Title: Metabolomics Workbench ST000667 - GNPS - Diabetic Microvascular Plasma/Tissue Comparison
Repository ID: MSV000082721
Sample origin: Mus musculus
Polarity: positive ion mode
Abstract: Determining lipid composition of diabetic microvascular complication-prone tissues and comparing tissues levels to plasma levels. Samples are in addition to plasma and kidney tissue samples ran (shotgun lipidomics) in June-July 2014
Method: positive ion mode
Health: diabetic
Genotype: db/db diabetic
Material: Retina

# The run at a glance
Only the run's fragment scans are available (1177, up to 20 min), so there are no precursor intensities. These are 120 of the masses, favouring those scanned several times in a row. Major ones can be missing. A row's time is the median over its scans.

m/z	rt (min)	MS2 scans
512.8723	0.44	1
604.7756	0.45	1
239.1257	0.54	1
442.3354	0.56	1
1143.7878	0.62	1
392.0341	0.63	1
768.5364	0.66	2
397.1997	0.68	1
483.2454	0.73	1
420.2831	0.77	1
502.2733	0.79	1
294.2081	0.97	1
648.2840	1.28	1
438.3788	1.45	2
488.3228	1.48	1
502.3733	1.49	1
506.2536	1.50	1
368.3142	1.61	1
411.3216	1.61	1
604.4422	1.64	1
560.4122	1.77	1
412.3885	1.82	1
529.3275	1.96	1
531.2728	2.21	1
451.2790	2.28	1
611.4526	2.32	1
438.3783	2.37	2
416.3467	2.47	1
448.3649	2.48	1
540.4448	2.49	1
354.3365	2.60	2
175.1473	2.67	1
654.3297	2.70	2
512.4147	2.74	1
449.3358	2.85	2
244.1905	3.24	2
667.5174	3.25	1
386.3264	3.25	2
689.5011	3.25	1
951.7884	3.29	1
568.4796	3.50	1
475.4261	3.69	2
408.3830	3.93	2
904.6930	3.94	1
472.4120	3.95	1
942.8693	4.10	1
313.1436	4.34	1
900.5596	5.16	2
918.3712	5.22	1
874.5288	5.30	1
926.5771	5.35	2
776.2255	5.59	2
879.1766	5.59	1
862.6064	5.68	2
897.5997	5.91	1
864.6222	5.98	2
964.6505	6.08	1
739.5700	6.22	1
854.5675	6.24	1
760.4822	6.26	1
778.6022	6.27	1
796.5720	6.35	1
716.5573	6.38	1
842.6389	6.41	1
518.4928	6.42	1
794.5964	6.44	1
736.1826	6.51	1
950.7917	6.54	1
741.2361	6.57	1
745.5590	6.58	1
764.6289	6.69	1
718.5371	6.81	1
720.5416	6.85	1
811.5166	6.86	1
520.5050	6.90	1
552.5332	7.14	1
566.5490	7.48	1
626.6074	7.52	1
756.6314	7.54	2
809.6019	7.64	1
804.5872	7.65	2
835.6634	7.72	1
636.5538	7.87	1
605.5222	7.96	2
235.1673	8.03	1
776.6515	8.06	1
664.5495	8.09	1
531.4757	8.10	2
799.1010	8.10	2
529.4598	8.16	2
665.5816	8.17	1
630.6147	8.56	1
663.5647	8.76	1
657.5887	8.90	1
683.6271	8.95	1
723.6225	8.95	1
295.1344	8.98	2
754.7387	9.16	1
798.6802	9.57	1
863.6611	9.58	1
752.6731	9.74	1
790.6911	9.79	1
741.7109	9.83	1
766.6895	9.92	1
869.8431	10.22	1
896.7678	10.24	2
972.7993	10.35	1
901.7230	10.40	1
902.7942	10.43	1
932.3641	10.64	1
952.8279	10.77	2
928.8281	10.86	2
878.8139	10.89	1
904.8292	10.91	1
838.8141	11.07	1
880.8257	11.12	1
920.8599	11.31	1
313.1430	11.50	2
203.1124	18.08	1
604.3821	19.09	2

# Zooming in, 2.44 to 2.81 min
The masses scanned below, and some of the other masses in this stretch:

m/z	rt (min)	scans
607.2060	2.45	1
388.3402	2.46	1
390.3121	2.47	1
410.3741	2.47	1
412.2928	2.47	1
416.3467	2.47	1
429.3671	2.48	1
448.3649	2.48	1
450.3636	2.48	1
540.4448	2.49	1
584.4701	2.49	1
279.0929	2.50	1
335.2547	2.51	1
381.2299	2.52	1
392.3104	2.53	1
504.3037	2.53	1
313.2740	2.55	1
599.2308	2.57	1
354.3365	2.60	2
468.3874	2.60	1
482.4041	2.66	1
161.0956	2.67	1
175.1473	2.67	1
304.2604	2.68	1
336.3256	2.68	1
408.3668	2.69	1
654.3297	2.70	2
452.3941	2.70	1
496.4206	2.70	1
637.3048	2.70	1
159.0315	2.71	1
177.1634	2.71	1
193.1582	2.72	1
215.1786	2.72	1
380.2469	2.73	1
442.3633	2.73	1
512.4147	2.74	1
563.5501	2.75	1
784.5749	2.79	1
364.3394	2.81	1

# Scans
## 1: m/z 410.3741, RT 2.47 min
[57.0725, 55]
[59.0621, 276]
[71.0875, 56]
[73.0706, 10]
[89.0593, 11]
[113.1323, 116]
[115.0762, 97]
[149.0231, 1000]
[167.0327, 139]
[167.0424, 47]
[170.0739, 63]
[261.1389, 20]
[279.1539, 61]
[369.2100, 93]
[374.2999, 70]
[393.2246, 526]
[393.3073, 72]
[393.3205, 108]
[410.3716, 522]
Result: By mass alone: 115.0762 C6H11O2+, 113.1323 C8H17+. Formula: undetermined. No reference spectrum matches.

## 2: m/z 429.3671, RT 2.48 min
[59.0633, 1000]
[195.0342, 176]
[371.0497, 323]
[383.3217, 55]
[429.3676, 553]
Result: The ion is C24H49N2O4+. This ion alone may not settle the call.

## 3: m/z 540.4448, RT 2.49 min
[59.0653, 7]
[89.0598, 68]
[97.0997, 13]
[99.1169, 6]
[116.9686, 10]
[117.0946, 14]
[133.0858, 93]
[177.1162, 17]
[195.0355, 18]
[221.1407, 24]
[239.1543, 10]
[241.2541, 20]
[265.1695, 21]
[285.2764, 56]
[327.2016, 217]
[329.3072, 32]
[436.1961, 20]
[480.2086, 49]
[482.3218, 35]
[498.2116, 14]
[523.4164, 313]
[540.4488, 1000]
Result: Best ion formula, uncertain: C28H62NO8+. A better scan would help confirm this.

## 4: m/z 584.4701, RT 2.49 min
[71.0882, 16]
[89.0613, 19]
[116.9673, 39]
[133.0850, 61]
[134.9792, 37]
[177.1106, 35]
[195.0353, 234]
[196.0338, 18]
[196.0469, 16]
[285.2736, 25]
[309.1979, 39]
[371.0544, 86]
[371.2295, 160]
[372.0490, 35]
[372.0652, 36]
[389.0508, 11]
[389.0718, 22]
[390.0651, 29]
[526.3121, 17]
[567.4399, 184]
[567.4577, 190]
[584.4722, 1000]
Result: Best ion formula, uncertain: C30H66NO9+. A better scan would help confirm this.

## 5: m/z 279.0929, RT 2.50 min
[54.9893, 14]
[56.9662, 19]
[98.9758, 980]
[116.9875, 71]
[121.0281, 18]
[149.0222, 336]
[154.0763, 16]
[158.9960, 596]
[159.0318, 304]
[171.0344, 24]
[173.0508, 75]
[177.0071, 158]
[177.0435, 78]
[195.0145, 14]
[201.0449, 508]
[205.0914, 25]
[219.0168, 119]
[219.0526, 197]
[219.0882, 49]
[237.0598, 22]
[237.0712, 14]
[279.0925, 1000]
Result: The ion is C18H16OP+. Some main peaks are unassigned, so the spectrum may be mixed.

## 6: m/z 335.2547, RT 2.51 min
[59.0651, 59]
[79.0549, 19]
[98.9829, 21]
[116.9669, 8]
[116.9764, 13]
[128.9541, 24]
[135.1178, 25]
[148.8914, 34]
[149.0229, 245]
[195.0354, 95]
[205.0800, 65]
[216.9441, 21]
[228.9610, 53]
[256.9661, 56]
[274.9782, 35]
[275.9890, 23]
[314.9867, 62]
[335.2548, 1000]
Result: Best ion formula, uncertain: C19H36NaO3+. This ion alone may not settle the call.

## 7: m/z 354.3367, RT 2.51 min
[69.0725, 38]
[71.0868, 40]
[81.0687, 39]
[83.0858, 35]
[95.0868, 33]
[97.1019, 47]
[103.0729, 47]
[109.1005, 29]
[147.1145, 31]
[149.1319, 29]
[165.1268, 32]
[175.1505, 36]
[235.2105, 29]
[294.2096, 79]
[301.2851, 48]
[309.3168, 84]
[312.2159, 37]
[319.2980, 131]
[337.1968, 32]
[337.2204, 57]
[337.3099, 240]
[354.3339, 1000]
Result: Neutral losses: NH3 to 337.3099, CH3NO to 309.3168. Ranked ion formulas (unconfirmed): C22H44NO2+, score 0.83. The first would be C22H43NO2 as [M+H]+. If C22H44NO2+: fragment formulas: 337.3099 C22H41O2+, 319.2980 C22H39O+, 309.3168 C21H41O+, 165.1268 C11H17O+, 149.1319 C11H17+, 109.1005 C8H13+, 97.1019 C7H13+, 83.0858 C6H11+. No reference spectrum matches.

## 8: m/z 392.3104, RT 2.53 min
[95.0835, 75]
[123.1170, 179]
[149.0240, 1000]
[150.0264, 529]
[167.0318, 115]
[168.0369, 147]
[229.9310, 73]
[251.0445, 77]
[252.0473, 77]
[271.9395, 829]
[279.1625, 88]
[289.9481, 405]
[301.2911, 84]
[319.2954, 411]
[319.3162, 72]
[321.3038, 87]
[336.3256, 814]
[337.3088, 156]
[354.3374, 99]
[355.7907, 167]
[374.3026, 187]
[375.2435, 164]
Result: By mass alone: 123.1170 C9H15+. Formula: undetermined. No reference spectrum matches.

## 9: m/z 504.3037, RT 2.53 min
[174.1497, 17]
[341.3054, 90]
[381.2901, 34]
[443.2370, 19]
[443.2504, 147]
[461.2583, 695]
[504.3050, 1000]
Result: The ion is C23H48NNaO7P+. A better scan would help confirm this.

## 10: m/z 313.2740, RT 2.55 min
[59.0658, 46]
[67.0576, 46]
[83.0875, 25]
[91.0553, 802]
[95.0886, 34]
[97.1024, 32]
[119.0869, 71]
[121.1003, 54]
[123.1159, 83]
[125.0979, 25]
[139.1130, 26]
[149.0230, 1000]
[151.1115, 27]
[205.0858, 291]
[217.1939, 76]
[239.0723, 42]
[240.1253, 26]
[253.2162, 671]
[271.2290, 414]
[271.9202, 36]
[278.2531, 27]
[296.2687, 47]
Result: Neutral losses: C3H6 to 271.2290. By mass alone: 123.1159 C9H15+. Formula: undetermined. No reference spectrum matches.

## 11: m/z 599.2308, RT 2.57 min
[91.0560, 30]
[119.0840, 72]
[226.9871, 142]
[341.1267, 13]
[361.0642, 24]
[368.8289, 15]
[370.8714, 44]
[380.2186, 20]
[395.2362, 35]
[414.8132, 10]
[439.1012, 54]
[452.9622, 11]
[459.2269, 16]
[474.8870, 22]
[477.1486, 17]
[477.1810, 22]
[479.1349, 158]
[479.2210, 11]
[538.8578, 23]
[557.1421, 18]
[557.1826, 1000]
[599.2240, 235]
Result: Formula: undetermined. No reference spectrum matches.

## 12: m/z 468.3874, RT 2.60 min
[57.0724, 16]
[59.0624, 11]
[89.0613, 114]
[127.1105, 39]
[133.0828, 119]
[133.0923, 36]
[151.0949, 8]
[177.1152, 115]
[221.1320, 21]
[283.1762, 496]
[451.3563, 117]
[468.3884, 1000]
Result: Best ion formula, uncertain: C24H54NO7+. A better scan would help confirm this. Estimated probability 0.69.
Peaks: 177.1152 C11H15NO+• | 283.1762 C12H27O7+ | 468.3884 C24H54NO7+ (precursor)

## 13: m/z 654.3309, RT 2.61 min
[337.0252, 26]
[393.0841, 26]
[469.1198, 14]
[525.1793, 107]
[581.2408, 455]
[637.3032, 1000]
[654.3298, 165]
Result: Tentatively CC(C)(C)c1ccc(OP2(=O)OCC3(CO2)COP(=O)(Oc2ccc(C(C)(C)C)cc2C(C)(C)C)OC3)c(C(C)(C)C)c1 (C33H50O8P2, [M+NH4]+). Estimated probability 0.50.
Peaks: 525.1793 C25H35O8P2+ | 581.2408 C29H43O8P2+ | 637.3032 C33H51O8P2+ | 654.3298 C33H54NO8P2+ (precursor)
Ranked candidates for C33H50O8P2 [M+NH4]+: 50% CC(C)(C)c1ccc(OP2(=O)OCC3(CO2)COP(=O)(Oc2ccc(C(C)(C)C)cc2C(C)(C)C)OC3)c(C(C)(C)C)c1 | 50% not listed

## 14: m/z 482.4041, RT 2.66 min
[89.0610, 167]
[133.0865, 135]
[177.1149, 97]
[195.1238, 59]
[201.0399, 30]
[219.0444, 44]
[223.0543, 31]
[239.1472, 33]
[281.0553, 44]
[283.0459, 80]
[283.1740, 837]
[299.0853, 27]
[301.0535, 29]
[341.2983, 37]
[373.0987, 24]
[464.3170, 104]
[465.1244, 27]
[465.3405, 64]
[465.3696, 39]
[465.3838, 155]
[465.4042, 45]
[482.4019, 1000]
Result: Best ion formula, uncertain: C25H56NO7+. A better scan would help confirm this. Estimated probability 0.58.
Peaks: 283.1740 C12H27O7+ | 482.4019 C25H56NO7+ (precursor)
Ranked candidates for C25H52O7 [M+NH4]+: 27% CCCCCCCCCCCCCOCCOCCOCCOCCOCCOCCO | 73% not listed

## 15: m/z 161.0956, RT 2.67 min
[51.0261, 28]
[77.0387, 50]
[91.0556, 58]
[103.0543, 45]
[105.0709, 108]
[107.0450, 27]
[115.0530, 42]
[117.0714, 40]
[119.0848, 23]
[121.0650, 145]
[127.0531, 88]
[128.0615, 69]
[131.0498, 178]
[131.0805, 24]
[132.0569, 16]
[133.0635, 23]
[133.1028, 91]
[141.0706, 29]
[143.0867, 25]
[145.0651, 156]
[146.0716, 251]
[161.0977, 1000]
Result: Neutral losses: C2H6O to 115.0530. By mass alone: 121.0650 C8H9O+, 119.0848 C9H11+, 103.0543 C8H7+, 77.0387 C6H5+. Formula: undetermined. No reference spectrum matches.

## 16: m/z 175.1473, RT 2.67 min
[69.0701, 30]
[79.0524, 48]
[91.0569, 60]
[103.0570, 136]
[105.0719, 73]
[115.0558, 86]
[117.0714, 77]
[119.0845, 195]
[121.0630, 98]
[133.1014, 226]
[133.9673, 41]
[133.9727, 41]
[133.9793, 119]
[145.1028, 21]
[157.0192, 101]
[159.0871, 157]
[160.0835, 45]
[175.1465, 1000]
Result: Neutral losses: C3H6 to 133.1014, C4H8 to 119.0845. By mass alone: 133.1014 C10H13+, 69.0701 C5H9+. Formula: undetermined. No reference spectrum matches.

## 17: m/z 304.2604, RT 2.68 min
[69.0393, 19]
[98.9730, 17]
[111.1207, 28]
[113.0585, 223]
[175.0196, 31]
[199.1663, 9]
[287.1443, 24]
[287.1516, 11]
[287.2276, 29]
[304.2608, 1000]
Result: The ion is C18H35NNaO+. This ion alone may not settle the call.

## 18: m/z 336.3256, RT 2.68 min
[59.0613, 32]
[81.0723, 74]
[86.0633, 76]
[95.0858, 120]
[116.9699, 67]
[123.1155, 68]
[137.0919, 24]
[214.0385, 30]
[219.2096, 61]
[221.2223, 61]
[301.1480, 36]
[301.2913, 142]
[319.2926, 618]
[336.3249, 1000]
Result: The ion is C22H42NO+. A better scan would help confirm this.

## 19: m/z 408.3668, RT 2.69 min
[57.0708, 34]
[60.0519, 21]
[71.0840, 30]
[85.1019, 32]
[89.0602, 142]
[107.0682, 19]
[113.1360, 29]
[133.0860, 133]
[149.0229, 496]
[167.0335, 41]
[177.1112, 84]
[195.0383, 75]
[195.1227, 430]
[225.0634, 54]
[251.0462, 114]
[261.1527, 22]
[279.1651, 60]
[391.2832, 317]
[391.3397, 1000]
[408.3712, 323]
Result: [M+NH4]+ of C22H46O5; a weak lead is 2-[2-[2-(2-tetradecoxyethoxy)ethoxy]ethoxy]ethanol, CCCCCCCCCCCCCCOCCOCCOCCOCCO or something close to it. Estimated probability 0.62. Class: Organooxygen compounds.
Peaks: 195.1227 C8H19O5+ | 391.3397 C22H47O5+ | 408.3712 C22H50NO5+ (precursor)

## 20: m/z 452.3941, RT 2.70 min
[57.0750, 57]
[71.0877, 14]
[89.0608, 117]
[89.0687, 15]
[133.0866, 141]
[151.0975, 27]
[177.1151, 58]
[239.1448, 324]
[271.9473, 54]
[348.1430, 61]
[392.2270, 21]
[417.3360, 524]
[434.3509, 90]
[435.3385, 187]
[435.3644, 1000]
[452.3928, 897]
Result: The ion is C24H54NO6+. A better scan would help confirm this.

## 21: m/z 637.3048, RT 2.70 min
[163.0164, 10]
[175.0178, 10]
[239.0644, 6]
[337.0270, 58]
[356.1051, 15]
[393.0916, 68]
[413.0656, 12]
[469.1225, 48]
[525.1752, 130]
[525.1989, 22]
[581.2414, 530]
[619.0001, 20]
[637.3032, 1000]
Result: Appears at about the same time as scan 13, and the two masses fit one molecule, C33H50O8P2, as [M+NH4]+ there and [M+H]+ here. So this ion is probably C33H51O8P2+.
Peaks: 581.2414 C29H43O8P2+ | 637.3032 C33H51O8P2+ (precursor)

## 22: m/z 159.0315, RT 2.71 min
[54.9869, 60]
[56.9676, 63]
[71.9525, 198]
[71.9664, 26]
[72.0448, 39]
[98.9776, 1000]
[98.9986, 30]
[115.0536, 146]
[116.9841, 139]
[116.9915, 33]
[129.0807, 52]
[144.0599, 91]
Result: Likely inorganic or metal-containing ion. Estimated probability 0.80.

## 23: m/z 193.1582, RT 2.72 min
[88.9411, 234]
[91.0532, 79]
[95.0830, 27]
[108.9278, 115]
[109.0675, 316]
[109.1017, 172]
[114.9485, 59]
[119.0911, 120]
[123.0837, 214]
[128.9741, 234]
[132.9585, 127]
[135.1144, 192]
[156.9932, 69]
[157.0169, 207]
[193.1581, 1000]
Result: The ion is C13H21O+. Some main peaks are unassigned, so the spectrum may be mixed.

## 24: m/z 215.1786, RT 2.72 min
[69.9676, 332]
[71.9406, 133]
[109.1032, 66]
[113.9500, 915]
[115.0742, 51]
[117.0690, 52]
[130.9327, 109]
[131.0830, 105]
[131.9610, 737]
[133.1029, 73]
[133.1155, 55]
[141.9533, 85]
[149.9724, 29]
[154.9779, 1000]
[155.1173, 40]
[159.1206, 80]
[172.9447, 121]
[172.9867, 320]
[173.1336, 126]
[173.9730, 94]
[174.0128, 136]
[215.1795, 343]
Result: Best ion formula, uncertain: C16H23+. The call may need more than this one scan. Some main peaks are unassigned, so the spectrum may be mixed.

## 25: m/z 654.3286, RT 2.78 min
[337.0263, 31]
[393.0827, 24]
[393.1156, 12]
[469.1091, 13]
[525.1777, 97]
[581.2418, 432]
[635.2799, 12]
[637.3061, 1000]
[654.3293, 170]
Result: Tentatively CC(C)(C)c1ccc(OP2(=O)OCC3(CO2)COP(=O)(Oc2ccc(C(C)(C)C)cc2C(C)(C)C)OC3)c(C(C)(C)C)c1 (C33H50O8P2, [M+NH4]+). Estimated probability 0.50.
Peaks: 525.1777 C25H35O8P2+ | 581.2418 C29H43O8P2+ | 637.3061 C33H51O8P2+ | 654.3293 C33H54NO8P2+ (precursor)
Ranked candidates for C33H50O8P2 [M+NH4]+: 50% CC(C)(C)c1ccc(OP2(=O)OCC3(CO2)COP(=O)(Oc2ccc(C(C)(C)C)cc2C(C)(C)C)OC3)c(C(C)(C)C)c1 | 50% not listed

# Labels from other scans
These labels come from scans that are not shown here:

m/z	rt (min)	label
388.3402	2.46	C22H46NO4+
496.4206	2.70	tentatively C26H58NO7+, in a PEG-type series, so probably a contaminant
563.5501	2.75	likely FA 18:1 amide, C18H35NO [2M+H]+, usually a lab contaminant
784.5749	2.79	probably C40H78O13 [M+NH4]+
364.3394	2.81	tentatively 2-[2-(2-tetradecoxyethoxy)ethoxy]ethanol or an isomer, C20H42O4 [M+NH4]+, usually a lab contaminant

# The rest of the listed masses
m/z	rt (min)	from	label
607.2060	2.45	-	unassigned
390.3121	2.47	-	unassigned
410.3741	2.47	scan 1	unassigned
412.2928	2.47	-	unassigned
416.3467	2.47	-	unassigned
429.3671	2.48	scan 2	probably C24H49N2O4+
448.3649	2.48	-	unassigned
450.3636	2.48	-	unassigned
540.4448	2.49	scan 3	tentatively C28H62NO8+, in a PEG-type series, so probably a contaminant
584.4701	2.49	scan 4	tentatively C30H66NO9+, in a PEG-type series, so probably a contaminant
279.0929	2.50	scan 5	probably C18H16OP+ (the spectrum may be mixed)
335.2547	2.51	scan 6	tentatively C19H36NaO3+
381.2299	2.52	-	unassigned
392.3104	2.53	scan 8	unassigned
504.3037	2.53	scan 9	probably C23H48NNaO7P+
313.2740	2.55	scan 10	unassigned
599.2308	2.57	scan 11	unassigned
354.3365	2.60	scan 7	unassigned
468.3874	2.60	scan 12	tentatively C24H54NO7+
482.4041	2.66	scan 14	tentatively C25H56NO7+
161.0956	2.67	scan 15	unassigned
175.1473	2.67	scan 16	unassigned
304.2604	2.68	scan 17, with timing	probably [M+Na]+ of the molecule that gives 563.5501 (likely FA 18:1 amide), usually a lab contaminant
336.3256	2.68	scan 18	probably C22H42NO+
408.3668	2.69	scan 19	tentatively 2-[2-[2-(2-tetradecoxyethoxy)ethoxy]ethoxy]ethanol or an isomer, C22H46O5 [M+NH4]+, usually a lab contaminant
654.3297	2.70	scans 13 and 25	tentatively CC(C)(C)c1ccc(OP2(=O)OCC3(CO2)COP(=O)(Oc2ccc(C(C)(C)C)cc2C(C)(C)C)OC3)c(C(C)(C)C)c1, C33H50O8P2 [M+NH4]+, usually a lab contaminant
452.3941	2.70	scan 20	probably C24H54NO6+, in a PEG-type series, so probably a contaminant
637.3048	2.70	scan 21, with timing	probably [M+H]+ of the molecule that gives 654.3297 (C33H50O8P2), usually a lab contaminant
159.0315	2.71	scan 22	probably an inorganic or metal-containing ion
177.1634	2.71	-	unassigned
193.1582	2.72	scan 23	probably C13H21O+ (the spectrum may be mixed)
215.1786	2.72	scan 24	tentatively C16H23+ (the spectrum may be mixed)
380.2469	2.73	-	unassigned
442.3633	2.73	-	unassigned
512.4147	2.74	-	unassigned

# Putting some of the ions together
- At 2.70 min, 2 masses probably come from one molecule, tentatively CC(C)(C)c1ccc(OP2(=O)OCC3(CO2)COP(=O)(Oc2ccc(C(C)(C)C)cc2C(C)(C)C)OC3)c(C(C)(C)C)c1 (C33H50O8P2), usually a lab contaminant: 654.3297 [M+NH4]+ and 637.3048 [M+H]+.
- At 2.75 min, 2 masses probably come from one molecule, likely FA 18:1 amide (C18H35NO), usually a lab contaminant: 563.5501 [2M+H]+ and 304.2604 [M+Na]+.